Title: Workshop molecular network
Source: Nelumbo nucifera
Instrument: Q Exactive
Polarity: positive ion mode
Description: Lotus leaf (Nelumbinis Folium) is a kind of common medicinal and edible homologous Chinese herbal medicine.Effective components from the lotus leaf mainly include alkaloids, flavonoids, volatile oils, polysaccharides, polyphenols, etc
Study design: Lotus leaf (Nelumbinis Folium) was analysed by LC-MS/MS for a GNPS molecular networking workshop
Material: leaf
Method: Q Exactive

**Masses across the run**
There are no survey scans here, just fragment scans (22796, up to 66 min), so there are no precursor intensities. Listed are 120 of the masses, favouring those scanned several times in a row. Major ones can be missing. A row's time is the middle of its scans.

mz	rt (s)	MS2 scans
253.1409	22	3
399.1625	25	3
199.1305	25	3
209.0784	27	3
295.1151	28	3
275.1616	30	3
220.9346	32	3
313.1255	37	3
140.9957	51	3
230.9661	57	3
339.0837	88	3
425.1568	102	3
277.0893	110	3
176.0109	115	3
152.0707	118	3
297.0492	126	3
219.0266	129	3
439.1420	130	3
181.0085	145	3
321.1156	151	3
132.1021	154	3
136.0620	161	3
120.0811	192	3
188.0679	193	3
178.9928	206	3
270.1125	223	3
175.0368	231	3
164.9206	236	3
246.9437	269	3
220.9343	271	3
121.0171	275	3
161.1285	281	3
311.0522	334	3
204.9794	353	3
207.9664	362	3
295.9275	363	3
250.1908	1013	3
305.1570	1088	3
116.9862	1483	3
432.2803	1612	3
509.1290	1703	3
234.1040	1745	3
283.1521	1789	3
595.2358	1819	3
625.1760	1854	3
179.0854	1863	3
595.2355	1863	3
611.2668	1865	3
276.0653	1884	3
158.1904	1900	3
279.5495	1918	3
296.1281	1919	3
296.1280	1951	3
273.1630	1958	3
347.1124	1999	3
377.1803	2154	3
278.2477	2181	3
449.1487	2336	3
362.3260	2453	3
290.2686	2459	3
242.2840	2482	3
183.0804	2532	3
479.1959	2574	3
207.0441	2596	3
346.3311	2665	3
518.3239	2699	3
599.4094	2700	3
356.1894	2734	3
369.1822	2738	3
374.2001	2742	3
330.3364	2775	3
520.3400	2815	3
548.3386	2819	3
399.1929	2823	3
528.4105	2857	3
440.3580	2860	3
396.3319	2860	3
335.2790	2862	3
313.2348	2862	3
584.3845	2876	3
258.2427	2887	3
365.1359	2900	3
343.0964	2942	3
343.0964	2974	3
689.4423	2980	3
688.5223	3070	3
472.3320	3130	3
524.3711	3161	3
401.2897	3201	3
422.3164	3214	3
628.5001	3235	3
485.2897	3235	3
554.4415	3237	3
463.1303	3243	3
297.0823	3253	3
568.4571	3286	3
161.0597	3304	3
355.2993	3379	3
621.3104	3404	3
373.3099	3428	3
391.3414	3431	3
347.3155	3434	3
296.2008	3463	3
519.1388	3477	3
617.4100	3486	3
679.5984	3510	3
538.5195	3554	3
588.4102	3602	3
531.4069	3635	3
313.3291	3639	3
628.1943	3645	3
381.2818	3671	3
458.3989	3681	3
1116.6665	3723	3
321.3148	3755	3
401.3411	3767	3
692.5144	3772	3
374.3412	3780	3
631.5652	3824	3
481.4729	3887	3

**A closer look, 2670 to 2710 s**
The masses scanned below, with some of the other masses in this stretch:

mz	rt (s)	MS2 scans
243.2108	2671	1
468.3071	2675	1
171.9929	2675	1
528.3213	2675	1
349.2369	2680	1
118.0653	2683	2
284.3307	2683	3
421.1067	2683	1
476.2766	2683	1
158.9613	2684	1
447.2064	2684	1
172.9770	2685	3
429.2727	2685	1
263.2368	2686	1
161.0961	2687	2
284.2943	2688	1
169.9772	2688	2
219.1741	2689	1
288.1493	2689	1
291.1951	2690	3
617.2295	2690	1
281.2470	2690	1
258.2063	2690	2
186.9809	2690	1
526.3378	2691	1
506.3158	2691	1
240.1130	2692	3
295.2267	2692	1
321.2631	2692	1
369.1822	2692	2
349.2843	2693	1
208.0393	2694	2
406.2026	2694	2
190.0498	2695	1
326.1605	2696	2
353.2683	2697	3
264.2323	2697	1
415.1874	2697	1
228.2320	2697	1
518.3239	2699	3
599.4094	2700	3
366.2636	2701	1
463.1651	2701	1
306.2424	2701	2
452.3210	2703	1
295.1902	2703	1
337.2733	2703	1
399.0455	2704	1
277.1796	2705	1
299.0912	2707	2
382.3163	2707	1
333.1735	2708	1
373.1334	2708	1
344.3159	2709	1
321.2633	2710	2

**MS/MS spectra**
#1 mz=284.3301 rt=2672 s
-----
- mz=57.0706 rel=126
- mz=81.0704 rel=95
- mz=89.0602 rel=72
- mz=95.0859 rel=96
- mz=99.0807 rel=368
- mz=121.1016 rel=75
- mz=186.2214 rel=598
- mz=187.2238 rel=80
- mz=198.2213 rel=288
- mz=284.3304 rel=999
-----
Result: Best ion formula, uncertain: C19H42N+. (p = 0.65).
Peak formulas, by exact mass: 284.3304 precursor; 198.2213 C13H28N+ (C6H14 lost); 186.2214 C12H28N+ (C7H14 lost); 57.0706 C4H9+

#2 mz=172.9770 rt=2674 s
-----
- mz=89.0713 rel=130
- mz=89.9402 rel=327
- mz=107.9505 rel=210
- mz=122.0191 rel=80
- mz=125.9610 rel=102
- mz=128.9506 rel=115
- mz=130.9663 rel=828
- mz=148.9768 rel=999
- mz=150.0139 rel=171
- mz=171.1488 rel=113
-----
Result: Reads as inorganic or metal-containing ion. (p = 0.80)

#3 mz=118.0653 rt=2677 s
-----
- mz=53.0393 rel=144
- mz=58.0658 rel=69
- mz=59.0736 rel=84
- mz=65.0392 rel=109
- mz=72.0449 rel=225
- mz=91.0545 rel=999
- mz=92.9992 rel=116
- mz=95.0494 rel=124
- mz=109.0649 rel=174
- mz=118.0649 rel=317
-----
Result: The ion is C8H8N+. (p = 0.90).
Peak formulas, by exact mass: 118.0649 precursor; 91.0545 C7H7+ (HCN lost); 65.0392 C5H5+ (C3H3N lost); 53.0393 C4H5+ (C4H3N lost)

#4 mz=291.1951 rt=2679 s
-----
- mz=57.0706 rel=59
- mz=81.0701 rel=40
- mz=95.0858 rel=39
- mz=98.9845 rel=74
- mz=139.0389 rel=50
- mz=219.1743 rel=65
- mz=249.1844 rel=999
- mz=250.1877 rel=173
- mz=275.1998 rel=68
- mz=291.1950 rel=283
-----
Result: The ion is C18H27O3+. (p = 1.00).
Peak formulas, by exact mass: 291.1950 precursor; 249.1844 C16H25O2+ (C2H2O lost); 219.1743 C15H23O+ (C3H4O2 lost); 139.0389 C7H7O3+; 81.0701 C6H9+; 57.0706 C4H9+

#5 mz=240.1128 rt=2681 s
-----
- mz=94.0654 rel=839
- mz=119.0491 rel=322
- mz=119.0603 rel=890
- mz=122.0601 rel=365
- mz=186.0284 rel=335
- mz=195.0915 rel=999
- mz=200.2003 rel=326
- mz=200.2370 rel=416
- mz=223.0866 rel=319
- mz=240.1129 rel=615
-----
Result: The ion is C14H14N3O+. (p = 0.99).
Peak formulas, by exact mass: 240.1129 precursor; 223.0866 C14H11N2O+ (NH3 lost); 195.0915 C13H11N2+ (CH3NO lost); 122.0601 C7H8NO+; 119.0603 C7H7N2+; 119.0491 C8H7O+; 94.0654 C6H8N+

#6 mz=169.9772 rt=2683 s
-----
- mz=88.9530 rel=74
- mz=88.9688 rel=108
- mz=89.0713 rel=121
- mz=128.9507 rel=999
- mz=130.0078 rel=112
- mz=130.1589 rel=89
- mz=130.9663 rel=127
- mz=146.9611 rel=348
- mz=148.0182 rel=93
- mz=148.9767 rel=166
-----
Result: Reads as inorganic or metal-containing ion. (p = 0.80)

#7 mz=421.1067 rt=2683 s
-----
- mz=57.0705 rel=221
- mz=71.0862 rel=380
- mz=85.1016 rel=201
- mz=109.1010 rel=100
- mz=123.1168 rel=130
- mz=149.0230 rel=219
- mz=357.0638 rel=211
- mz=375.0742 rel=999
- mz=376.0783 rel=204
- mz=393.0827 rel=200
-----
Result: By mass alone: 149.0230 C8H5O3+, 123.1168 C9H15+, 109.1010 C8H13+, 85.1016 C6H13+.

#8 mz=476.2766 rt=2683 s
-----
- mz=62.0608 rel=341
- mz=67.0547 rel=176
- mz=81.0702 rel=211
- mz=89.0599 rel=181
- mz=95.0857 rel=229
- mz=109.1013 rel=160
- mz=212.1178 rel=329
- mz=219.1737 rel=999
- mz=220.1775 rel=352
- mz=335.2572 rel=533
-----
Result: Level 3: LPE 18:3 | C23H42NO7P | [M+H]+. The chain is known only by its carbons and double bonds.
Peak formulas, by exact mass: 219.1737 C15H23O+; 109.1013 C8H13+; 95.0857 C7H11+; 89.0599 C4H9O2+; 81.0702 C6H9+; 67.0547 C5H7+; 62.0608 C2H8NO+

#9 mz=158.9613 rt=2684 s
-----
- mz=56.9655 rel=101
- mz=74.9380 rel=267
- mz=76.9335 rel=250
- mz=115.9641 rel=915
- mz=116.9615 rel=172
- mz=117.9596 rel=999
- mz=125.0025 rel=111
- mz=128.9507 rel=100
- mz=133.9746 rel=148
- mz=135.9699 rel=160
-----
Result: Reads as salt cluster ion. (p = 0.80)

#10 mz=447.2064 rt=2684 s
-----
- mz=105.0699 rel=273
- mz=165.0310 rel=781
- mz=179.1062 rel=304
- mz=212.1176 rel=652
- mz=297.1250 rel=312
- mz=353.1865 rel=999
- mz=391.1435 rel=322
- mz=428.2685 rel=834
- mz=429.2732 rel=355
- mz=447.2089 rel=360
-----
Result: Mass differences fit C4H8 to 391.1435. By mass alone: 105.0699 C8H9+.

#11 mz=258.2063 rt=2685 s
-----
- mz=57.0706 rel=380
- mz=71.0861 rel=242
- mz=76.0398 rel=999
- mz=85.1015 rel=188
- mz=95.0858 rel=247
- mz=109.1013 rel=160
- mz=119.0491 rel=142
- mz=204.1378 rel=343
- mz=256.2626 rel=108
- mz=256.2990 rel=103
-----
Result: Likely N-Lauroylglycine, CCCCCCCCCCCC(=O)NCC(=O)O or a close isomer (C14H27NO3, [M+H]+). (p = 0.87).
Peak formulas, by exact mass: 119.0491 C8H7O+; 109.1013 C8H13+; 95.0858 C7H11+; 85.1015 C6H13+; 76.0398 C2H6NO2+; 71.0861 C5H11+; 57.0706 C4H9+

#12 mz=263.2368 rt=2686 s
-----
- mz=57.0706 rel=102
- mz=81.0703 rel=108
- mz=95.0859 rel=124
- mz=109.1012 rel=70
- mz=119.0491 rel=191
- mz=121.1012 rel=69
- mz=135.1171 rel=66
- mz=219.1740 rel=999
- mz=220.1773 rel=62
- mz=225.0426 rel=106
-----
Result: The ion is C18H31O+. (p = 1.00).
Peak formulas, by exact mass: 219.1740 C15H23O+ (C3H8 lost); 135.1171 C10H15+; 121.1012 C9H13+; 109.1012 C8H13+; 95.0859 C7H11+; 81.0703 C6H9+; 57.0706 C4H9+

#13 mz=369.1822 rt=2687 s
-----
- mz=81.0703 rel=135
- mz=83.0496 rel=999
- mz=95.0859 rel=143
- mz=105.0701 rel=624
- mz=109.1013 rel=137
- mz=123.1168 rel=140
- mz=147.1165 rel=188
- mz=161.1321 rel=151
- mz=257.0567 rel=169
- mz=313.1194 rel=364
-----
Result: Mass differences fit C4H8 to 313.1194. By mass alone: 147.1165 C11H15+, 123.1168 C9H15+, 109.1013 C8H13+, 105.0701 C8H9+, 95.0859 C7H11+, 83.0496 C5H7O+, 81.0703 C6H9+.

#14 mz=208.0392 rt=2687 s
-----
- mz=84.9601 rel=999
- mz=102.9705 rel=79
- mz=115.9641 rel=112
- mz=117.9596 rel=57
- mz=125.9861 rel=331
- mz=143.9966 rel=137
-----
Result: Probably not a sample metabolite as such: calcium adduct ion, CaC7H10N3O2+. (p = 0.80)

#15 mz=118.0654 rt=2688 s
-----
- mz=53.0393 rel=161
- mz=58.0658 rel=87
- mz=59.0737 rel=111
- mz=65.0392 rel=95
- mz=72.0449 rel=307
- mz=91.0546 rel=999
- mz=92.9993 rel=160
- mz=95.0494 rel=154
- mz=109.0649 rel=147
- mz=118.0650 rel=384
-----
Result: The ion is C8H8N+. (p = 0.90).
Peak formulas, by exact mass: 118.0650 precursor; 91.0546 C7H7+ (HCN lost); 65.0392 C5H5+ (C3H3N lost); 53.0393 C4H5+ (C4H3N lost)

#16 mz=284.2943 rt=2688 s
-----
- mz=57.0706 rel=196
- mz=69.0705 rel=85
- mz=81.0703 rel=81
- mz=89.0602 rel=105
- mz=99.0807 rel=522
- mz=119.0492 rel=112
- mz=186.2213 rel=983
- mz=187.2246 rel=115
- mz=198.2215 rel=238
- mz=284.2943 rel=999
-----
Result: C18H38NO+; most likely C18H37NO as [M+H]+. No structure assigned. (p = 0.93).
Peak formulas, by exact mass: 284.2943 precursor; 198.2215 C13H28N+ (C5H10O lost); 186.2213 C12H28N+ (C6H10O lost); 99.0807 C6H11O+; 81.0703 C6H9+; 69.0705 C5H9+; 57.0706 C4H9+

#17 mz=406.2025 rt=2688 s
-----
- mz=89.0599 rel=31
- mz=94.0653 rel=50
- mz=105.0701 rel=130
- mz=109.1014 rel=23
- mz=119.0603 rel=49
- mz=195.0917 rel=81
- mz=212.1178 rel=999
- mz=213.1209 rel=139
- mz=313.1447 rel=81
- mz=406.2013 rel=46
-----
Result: The ion is C26H24N5+. (p = 0.98). Likely class: Benzene and substituted derivatives.
Peak formulas, by exact mass: 406.2013 precursor; 313.1447 C20H17N4+ (C6H7N lost); 212.1178 C13H14N3+; 195.0917 C13H11N2+; 119.0603 C7H7N2+; 105.0701 C8H9+; 94.0653 C6H8N+

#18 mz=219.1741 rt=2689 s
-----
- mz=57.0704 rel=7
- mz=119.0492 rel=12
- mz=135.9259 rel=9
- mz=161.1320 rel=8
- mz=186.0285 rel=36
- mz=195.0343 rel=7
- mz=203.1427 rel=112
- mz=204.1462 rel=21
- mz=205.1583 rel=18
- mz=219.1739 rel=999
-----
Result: The ion is C15H23O+. Possibly formed in the source. (p = 1.00).
Peak formulas, by exact mass: 219.1739 precursor; 205.1583 C14H21O+ (CH2 lost); 203.1427 C14H19O+ (CH4 lost); 161.1320 C12H17+ (C3H6O lost); 119.0492 C8H7O+; 57.0704 C4H9+

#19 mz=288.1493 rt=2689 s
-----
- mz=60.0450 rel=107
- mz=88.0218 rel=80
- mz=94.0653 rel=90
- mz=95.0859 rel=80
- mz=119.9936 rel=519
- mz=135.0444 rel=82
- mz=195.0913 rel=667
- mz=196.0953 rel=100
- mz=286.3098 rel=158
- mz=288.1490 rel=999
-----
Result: Tentatively Triphenylguanidine, c1ccc(N=C(Nc2ccccc2)Nc2ccccc2)cc1 or a related isomer (C19H17N3, [M+H]+).

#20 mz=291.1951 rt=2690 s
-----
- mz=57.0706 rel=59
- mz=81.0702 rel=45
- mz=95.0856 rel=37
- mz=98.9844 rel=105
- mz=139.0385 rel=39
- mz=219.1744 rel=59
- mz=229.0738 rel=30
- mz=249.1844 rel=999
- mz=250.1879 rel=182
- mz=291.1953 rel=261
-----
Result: The ion is C18H27O3+. (p = 1.00).
Peak formulas, by exact mass: 291.1953 precursor; 249.1844 C16H25O2+ (C2H2O lost); 219.1744 C15H23O+ (C3H4O2 lost); 81.0702 C6H9+; 57.0706 C4H9+

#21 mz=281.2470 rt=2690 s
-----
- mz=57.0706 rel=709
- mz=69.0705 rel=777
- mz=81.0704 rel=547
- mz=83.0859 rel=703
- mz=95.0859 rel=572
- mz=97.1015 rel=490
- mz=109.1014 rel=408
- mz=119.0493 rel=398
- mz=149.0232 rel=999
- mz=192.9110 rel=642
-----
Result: The ion is C18H33O2+. (p = 0.97).
Peak formulas, by exact mass: 109.1014 C8H13+; 97.1015 C7H13+; 95.0859 C7H11+; 83.0859 C6H11+; 81.0704 C6H9+; 69.0705 C5H9+; 57.0706 C4H9+

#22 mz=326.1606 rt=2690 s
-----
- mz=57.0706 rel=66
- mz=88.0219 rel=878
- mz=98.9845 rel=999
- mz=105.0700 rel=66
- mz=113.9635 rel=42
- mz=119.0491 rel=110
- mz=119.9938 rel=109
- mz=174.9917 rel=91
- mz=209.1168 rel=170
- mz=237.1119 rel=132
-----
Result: C17H28NOS2+; most likely C17H27NOS2 as [M+H]+. No structure assigned. Some main peaks are unassigned, so the spectrum may be mixed.

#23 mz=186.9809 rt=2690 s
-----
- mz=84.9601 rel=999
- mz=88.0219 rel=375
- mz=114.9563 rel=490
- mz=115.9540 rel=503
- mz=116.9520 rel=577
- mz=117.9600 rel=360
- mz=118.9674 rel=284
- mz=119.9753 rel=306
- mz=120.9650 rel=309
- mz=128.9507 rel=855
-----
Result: Reads as inorganic or metal-containing ion. (p = 0.80)

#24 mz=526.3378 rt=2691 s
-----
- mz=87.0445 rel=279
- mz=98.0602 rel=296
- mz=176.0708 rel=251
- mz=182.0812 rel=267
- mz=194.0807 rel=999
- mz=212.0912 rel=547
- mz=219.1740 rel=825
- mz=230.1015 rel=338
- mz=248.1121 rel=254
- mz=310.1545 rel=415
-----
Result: Best ion formula, uncertain: C28H48NO8+. (p = 0.81).
Peak formulas, by exact mass: 248.1121 C10H18NO6+; 219.1740 C15H23O+; 212.0912 C10H14NO4+; 194.0807 C10H12NO3+; 182.0812 C9H12NO3+; 176.0708 C10H10NO2+; 98.0602 C5H8NO+; 87.0445 C4H7O2+

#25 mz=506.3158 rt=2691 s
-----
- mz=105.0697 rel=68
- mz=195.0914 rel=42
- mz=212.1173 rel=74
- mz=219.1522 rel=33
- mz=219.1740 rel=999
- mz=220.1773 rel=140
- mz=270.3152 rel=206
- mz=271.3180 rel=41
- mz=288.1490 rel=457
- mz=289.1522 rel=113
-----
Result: By mass alone: 105.0697 C8H9+.

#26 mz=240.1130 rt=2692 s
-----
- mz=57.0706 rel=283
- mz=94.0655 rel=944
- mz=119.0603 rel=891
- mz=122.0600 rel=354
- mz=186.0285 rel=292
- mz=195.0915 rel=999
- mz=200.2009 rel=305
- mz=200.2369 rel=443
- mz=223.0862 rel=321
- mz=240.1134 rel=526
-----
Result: C14H14N3O+; most likely C14H13N3O as [M+H]+. No structure assigned. (p = 0.92).
Peak formulas, by exact mass: 240.1134 precursor; 223.0862 C14H11N2O+ (NH3 lost); 195.0915 C13H11N2+ (CH3NO lost); 122.0600 C7H8NO+; 119.0603 C7H7N2+; 94.0655 C6H8N+; 57.0706 C4H9+

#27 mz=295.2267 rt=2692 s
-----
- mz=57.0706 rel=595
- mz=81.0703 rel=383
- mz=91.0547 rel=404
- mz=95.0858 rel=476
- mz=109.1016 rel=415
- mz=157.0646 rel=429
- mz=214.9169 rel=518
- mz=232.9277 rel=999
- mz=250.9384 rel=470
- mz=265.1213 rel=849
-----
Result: C18H31O3+; most likely C18H30O3 as [M+H]+. No structure assigned. (p = 0.74).
Peak formulas, by exact mass: 109.1016 C8H13+; 95.0858 C7H11+; 91.0547 C7H7+; 81.0703 C6H9+; 57.0706 C4H9+

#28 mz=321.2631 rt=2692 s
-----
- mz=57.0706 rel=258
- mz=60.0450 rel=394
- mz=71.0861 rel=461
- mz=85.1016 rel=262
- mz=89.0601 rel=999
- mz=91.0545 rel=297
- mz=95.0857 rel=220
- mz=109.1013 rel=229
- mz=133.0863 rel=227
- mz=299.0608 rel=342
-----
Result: C17H37O5+; most likely C17H36O5 as [M+H]+. No structure assigned. (p = 0.90). Likely class: Organooxygen compounds.
Peak formulas, by exact mass: 109.1013 C8H13+; 95.0857 C7H11+; 91.0545 C7H7+; 85.1016 C6H13+; 71.0861 C5H11+; 57.0706 C4H9+
Possible structures for C17H36O5 [M+H]+ (probability): 0.29 2-[2-[2-(2-nonoxyethoxy)ethoxy]ethoxy]ethanol, CCCCCCCCCOCCOCCOCCOCCO; 0.71 not listed

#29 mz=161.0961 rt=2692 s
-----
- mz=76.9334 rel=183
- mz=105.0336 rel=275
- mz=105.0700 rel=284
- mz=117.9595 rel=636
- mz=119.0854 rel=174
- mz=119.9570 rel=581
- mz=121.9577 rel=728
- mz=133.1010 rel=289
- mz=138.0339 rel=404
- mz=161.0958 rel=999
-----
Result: Best ion formula, uncertain: C11H13O+. This spectrum alone may not be enough to confirm it. Some main peaks are unassigned, so the spectrum may be mixed.

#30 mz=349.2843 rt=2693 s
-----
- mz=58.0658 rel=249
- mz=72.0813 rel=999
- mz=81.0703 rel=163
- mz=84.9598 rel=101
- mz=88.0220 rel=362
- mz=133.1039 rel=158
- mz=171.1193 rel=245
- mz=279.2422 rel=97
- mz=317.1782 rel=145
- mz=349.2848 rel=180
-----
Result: By mass alone: 81.0703 C6H9+, 72.0813 C4H10N+.

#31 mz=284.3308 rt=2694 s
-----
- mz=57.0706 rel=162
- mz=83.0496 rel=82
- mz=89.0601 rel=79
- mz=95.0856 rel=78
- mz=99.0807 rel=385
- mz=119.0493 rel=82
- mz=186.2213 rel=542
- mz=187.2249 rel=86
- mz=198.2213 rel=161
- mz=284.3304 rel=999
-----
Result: Best ion formula, uncertain: C19H42N+.

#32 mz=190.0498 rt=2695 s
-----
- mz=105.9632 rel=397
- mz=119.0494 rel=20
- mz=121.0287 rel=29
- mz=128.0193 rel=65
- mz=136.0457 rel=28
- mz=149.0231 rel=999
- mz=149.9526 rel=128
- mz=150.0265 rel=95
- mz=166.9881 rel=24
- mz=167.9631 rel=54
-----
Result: Best ion formula, uncertain: C10H8NO3+. (p = 0.53).
Peak formulas, by exact mass: 149.0231 C8H5O3+ (C2H3N lost)

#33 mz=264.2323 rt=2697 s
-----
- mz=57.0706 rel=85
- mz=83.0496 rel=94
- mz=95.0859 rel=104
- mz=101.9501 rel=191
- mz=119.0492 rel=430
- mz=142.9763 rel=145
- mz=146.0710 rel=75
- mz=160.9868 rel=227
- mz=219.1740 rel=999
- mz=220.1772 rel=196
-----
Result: The ion is C17H30NO+. (p = 0.92). Likely class: Benzene and substituted derivatives.
Peak formulas, by exact mass: 219.1740 C15H23O+ (C2H7N lost); 119.0492 C8H7O+; 95.0859 C7H11+; 83.0496 C5H7O+; 57.0706 C4H9+

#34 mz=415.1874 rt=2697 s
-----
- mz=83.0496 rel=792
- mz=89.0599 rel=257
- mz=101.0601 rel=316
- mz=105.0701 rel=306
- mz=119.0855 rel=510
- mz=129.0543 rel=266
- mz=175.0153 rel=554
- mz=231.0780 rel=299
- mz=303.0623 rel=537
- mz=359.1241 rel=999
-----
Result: By mass alone: 129.0543 C6H9O3+, 119.0855 C9H11+, 105.0701 C8H9+, 101.0601 C5H9O2+, 89.0599 C4H9O2+, 83.0496 C5H7O+. Ranked ion formulas (unconfirmed): C17H32N2NaO6S+, score 0.13.

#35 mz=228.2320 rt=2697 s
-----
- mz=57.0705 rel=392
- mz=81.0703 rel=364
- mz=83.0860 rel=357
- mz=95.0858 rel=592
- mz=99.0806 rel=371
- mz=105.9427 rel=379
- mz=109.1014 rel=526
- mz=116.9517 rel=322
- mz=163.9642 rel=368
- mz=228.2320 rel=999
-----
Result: Best ion formula, uncertain: C14H30NO+.

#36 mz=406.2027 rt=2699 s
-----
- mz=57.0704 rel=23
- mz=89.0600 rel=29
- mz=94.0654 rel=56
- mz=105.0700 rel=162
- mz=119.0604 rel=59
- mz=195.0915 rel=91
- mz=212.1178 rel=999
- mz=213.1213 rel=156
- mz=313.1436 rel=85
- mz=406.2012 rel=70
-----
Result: The ion is C26H24N5+. (p = 0.98). Likely class: Benzene and substituted derivatives.
Peak formulas, by exact mass: 406.2012 precursor; 212.1178 C13H14N3+; 195.0915 C13H11N2+; 119.0604 C7H7N2+; 105.0700 C8H9+; 94.0654 C6H8N+

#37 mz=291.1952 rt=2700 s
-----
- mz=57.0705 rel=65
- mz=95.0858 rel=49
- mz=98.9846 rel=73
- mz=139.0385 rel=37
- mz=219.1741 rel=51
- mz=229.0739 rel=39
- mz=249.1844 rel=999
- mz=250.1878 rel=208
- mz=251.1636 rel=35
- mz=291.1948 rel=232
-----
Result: The ion is C18H27O3+. (p = 1.00).
Peak formulas, by exact mass: 291.1948 precursor; 249.1844 C16H25O2+ (C2H2O lost); 219.1741 C15H23O+ (C3H4O2 lost); 95.0858 C7H11+; 57.0705 C4H9+

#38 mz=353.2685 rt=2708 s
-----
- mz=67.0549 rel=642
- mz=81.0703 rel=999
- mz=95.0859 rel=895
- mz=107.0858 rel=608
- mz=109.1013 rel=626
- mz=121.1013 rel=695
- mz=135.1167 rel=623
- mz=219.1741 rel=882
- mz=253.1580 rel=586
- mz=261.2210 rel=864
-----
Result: Tentatively the lipid MG 18:3 (C21H36O4, [M+H]+). (p = 0.60).
Peak formulas, by exact mass: 261.2210 C18H29O+ (C3H8O3 lost); 219.1741 C15H23O+; 135.1167 C10H15+; 121.1013 C9H13+; 109.1013 C8H13+; 107.0858 C8H11+; 95.0859 C7H11+; 81.0703 C6H9+; 67.0549 C5H7+

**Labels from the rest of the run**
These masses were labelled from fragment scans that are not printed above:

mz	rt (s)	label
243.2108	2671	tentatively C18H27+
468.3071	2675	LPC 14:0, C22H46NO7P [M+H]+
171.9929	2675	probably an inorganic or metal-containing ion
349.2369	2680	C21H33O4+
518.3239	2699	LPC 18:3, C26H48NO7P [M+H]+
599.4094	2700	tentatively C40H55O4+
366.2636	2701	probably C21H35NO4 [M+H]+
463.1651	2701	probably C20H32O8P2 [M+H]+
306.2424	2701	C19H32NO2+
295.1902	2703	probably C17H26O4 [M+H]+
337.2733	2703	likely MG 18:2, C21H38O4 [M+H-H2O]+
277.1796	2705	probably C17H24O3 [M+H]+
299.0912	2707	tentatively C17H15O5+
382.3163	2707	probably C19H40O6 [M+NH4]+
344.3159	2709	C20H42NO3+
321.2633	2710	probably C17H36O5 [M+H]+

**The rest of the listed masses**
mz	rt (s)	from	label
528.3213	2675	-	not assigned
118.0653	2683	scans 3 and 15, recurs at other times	C8H8N+ (perhaps background, or a peak's tail)
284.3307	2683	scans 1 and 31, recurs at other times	tentatively C19H42N+ (perhaps background, or a peak's tail)
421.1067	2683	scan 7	not assigned
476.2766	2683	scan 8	LPE 18:3, C23H42NO7P [M+H]+
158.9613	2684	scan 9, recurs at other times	probably a salt cluster ion (perhaps background, or a peak's tail)
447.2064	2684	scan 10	not assigned
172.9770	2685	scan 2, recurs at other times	probably an inorganic or metal-containing ion (perhaps background, or a peak's tail)
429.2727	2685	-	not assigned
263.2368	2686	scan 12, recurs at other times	C18H31O+ (perhaps background, or a peak's tail)
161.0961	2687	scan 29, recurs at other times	tentatively C11H13O+ (the spectrum may be mixed) (perhaps background, or a peak's tail)
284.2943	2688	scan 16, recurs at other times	probably C18H37NO [M+H]+ (perhaps background, or a peak's tail)
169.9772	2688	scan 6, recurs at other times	probably an inorganic or metal-containing ion (perhaps background, or a peak's tail)
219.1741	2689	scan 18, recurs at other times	C15H23O+ (perhaps background, or a peak's tail)
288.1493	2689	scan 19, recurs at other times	tentatively Triphenylguanidine or an isomer, C19H17N3 [M+H]+, usually a lab contaminant (perhaps background, or a peak's tail)
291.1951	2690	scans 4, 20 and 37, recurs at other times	C18H27O3+ (perhaps background, or a peak's tail)
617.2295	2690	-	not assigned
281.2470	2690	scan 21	C18H33O2+
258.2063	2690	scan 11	likely N-Lauroylglycine or an isomer, C14H27NO3 [M+H]+
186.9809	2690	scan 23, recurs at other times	probably an inorganic or metal-containing ion (perhaps background, or a peak's tail)
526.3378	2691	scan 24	tentatively C28H48NO8+
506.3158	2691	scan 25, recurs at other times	not assigned (perhaps background, or a peak's tail)
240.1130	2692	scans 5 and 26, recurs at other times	probably C14H13N3O [M+H]+ (perhaps background, or a peak's tail)
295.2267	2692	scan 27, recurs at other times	probably C18H30O3 [M+H]+ (perhaps background, or a peak's tail)
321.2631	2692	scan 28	probably C17H36O5 [M+H]+
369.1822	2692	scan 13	not assigned
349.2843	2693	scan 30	not assigned
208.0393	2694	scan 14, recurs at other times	probably a calcium adduct ion (perhaps background, or a peak's tail)
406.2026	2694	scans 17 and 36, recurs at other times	C26H24N5+ (perhaps background, or a peak's tail)
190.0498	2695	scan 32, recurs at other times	tentatively C10H8NO3+ (perhaps background, or a peak's tail)
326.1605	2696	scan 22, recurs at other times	probably C17H27NOS2 [M+H]+ (the spectrum may be mixed) (perhaps background, or a peak's tail)
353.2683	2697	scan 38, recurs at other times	tentatively MG 18:3, C21H36O4 [M+H]+ (perhaps background, or a peak's tail)
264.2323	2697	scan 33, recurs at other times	C17H30NO+ (perhaps background, or a peak's tail)
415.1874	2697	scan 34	not assigned
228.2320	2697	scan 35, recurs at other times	tentatively C14H30NO+ (perhaps background, or a peak's tail)
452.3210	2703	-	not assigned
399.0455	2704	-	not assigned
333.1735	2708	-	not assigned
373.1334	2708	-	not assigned